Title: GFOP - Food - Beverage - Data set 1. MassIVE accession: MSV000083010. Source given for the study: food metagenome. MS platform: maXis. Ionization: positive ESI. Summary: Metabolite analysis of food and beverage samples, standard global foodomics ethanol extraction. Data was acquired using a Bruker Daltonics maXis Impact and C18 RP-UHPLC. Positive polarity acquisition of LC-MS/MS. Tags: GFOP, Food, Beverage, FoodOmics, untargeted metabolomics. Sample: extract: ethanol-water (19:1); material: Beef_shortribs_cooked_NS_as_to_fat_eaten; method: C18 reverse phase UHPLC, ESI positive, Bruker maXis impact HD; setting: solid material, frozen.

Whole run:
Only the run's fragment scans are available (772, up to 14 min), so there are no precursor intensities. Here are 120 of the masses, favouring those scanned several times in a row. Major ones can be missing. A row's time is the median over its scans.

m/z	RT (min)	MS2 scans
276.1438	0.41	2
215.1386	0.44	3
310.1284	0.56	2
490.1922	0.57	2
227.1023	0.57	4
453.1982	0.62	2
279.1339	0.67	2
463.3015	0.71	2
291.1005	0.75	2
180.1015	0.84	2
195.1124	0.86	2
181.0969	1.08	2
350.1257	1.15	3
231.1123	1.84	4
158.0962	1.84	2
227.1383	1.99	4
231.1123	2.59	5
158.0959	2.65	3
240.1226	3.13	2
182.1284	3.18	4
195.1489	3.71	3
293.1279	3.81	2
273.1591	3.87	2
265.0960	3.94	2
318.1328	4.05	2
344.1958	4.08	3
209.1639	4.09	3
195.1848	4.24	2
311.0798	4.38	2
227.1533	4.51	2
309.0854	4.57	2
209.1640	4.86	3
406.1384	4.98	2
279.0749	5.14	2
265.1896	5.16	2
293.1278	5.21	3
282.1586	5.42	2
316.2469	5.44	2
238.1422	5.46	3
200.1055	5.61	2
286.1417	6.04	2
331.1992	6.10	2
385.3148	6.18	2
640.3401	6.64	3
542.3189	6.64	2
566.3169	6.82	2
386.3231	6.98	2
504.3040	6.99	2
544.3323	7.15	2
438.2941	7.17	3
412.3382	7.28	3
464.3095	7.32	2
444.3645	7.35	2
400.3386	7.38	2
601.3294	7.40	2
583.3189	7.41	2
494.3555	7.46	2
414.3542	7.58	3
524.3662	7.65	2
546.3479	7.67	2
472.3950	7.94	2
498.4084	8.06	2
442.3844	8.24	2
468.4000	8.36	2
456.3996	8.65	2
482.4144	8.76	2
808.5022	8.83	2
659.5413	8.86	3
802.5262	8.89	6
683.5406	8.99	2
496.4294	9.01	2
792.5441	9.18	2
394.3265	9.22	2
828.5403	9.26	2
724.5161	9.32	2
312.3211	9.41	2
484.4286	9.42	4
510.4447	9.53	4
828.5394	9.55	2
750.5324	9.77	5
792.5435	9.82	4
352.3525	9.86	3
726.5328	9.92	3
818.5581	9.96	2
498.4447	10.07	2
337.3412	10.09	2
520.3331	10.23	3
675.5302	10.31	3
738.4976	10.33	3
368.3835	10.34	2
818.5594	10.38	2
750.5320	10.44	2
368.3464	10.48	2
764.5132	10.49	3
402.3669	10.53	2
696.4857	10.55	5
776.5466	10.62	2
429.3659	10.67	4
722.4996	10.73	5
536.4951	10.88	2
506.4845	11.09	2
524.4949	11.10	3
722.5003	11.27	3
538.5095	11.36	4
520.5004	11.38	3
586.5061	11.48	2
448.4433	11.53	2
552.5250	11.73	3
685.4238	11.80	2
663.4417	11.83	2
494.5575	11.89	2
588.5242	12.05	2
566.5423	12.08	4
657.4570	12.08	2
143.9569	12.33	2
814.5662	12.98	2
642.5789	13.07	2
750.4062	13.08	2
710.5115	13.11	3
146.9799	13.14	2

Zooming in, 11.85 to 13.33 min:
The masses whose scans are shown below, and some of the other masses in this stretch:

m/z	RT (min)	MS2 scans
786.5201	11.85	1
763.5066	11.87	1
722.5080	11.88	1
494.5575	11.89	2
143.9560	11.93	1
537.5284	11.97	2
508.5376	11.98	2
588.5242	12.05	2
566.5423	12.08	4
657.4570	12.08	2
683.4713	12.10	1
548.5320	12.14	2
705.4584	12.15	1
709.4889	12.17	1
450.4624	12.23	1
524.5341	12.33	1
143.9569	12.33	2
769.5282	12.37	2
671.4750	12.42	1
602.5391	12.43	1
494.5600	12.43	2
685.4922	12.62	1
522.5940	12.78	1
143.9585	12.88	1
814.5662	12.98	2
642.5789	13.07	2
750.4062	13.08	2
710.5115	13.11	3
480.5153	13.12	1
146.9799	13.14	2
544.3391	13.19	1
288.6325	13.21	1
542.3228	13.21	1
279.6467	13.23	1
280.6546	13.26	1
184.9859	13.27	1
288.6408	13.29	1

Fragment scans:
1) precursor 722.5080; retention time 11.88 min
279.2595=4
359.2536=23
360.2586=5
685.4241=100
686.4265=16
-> Ion formula C41H73NO7P+; adduct and structure open. This scan alone may not settle the call. Some main peaks are unassigned, so the spectrum may be mixed.

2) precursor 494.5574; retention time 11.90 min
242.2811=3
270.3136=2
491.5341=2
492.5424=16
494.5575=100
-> Ion formula probably C34H72N+. This scan alone may not settle the call.

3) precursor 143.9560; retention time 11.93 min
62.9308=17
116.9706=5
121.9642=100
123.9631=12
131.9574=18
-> Likely inorganic or metal-containing ion.

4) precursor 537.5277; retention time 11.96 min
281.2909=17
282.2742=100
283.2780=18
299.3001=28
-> Ion formula probably C34H69N2O2+. This scan alone may not settle the call. Some main peaks are unassigned, so the spectrum may be mixed.

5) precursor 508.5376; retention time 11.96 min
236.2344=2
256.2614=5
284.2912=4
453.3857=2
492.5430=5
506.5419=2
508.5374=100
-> C34H70NO+; most likely C34H69NO as [M+H]+. No structure assigned. This scan alone may not settle the call.
Candidates for C34H69NO [M+H]+, with the chance of each: 33% N-octadecylhexadecanamide, CCCCCCCCCCCCCCCCCCNC(=O)CCCCCCCCCCCCCCC; 4% N-hexadecyloctadecanamide, CCCCCCCCCCCCCCCCCC(=O)NCCCCCCCCCCCCCCCC; 63% none of these

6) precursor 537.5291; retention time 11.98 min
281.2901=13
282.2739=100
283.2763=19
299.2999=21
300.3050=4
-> Ion formula probably C34H69N2O2+. This scan alone may not settle the call. Some main peaks are unassigned, so the spectrum may be mixed.

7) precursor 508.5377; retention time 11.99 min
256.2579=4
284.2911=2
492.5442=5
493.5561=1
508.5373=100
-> Ion formula probably C34H70NO+. This scan alone may not settle the call.

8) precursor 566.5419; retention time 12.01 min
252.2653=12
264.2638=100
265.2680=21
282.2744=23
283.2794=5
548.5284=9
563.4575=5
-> Ion formula probably C36H72NO3+. This scan alone may not settle the call. Some main peaks are unassigned, so the spectrum may be mixed.

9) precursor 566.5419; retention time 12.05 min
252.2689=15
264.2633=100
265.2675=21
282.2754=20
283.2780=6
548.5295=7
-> Ion formula probably C36H72NO3+. This scan alone may not settle the call. Some main peaks are unassigned, so the spectrum may be mixed.

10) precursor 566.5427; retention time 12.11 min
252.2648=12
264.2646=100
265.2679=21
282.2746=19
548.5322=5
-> Tentatively the lipid Cer 36:1;O2 (C36H71NO3, [M+H]+).

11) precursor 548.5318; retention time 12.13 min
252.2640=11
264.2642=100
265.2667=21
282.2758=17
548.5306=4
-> Appears at about the same time as scan 10, and the two masses fit one molecule, C36H71NO3, as [M+H]+ there and [M+H-H2O]+ here. Tentatively the lipid Cer 36:1;O2 (C36H71NO3, [M+H-H2O]+).

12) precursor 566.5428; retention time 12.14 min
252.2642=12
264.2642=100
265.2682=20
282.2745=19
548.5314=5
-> Tentatively the lipid Cer 36:1;O2 (C36H71NO3, [M+H]+).

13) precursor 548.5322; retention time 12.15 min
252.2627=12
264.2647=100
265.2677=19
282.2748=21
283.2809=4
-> Appears at about the same time as scan 10, and together they fit one molecule, C36H71NO3, as [M+H]+ there and [M+H-H2O]+ here. Tentatively the lipid Cer 36:1;O2 (C36H71NO3, [M+H-H2O]+).

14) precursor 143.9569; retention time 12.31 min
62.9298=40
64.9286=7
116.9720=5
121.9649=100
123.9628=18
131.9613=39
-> Likely inorganic or metal-containing ion.

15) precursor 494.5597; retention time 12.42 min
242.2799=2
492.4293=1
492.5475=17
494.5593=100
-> Ion formula probably C34H72N+. This scan alone may not settle the call.

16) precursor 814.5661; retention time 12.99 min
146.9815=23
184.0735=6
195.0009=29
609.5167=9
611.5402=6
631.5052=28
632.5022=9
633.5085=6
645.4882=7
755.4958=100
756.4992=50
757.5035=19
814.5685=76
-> Mass differences fit C3H9N to 755.4958. Probably PC O-38:6, C46H82NO7P, as [M+Na]+.

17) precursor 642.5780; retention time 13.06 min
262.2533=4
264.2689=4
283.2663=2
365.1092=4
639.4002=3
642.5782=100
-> Ion formula C40H77NNaO3+; adduct and structure open. Another ion of the same compound would help confirm this.

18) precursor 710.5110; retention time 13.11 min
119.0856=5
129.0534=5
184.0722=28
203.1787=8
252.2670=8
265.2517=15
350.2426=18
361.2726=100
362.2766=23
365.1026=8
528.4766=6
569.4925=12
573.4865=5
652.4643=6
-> Ion formula C40H73NO7P+; adduct and structure open.

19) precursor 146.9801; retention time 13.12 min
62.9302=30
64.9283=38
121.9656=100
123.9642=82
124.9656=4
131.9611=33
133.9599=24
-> Likely inorganic or metal-containing ion.

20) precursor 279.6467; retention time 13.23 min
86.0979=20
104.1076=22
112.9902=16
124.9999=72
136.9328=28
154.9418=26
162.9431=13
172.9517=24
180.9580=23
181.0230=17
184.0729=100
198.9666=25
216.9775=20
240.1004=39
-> Formula: undetermined. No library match.

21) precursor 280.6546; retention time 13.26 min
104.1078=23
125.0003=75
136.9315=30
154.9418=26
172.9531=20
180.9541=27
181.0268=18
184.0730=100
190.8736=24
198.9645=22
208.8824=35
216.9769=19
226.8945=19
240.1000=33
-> Formula: undetermined. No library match.

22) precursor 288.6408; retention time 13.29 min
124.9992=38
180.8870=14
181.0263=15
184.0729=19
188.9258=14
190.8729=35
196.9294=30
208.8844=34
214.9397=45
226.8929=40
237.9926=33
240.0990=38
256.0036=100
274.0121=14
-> Formula: undetermined. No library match.

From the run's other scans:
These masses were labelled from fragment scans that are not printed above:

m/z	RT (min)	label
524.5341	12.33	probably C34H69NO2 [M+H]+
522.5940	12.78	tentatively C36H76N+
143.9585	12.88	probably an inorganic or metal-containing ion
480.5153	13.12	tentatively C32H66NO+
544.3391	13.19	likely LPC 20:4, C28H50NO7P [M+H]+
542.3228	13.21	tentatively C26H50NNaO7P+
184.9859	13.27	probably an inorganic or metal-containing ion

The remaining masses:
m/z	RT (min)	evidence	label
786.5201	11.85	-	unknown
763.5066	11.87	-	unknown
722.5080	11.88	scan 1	probably C41H73NO7P+ (the spectrum may be mixed)
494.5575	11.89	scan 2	tentatively C34H72N+
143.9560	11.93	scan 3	probably an inorganic or metal-containing ion
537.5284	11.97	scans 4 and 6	tentatively C34H69N2O2+ (the spectrum may be mixed)
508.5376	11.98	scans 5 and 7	probably C34H69NO [M+H]+
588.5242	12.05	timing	probably [M+Na]+ of the molecule that gives 566.5423 (tentatively Cer 36:1;O2)
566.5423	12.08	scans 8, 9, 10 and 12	tentatively Cer 36:1;O2, C36H71NO3 [M+H]+
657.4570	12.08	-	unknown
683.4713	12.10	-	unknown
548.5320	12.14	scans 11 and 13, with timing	probably [M+H-H2O]+ of the molecule that gives 566.5423 (tentatively Cer 36:1;O2)
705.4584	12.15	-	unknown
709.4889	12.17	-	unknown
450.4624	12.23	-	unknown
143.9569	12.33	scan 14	probably an inorganic or metal-containing ion
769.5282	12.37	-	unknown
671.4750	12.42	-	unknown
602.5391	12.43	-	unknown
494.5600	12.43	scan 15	tentatively C34H72N+
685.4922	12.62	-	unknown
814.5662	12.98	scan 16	likely PC O-38:6, C46H82NO7P [M+Na]+
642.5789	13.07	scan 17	probably C40H77NNaO3+
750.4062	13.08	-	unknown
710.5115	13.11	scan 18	C40H73NO7P+
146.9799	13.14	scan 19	probably an inorganic or metal-containing ion
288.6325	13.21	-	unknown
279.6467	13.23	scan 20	unknown
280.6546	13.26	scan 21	unknown
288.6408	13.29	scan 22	unknown

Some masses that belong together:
- At 12.08 min, 3 masses probably come from one molecule, tentatively Cer 36:1;O2 (C36H71NO3): 566.5423 [M+H]+, 588.5242 [M+Na]+ and 548.5320 [M+H-H2O]+.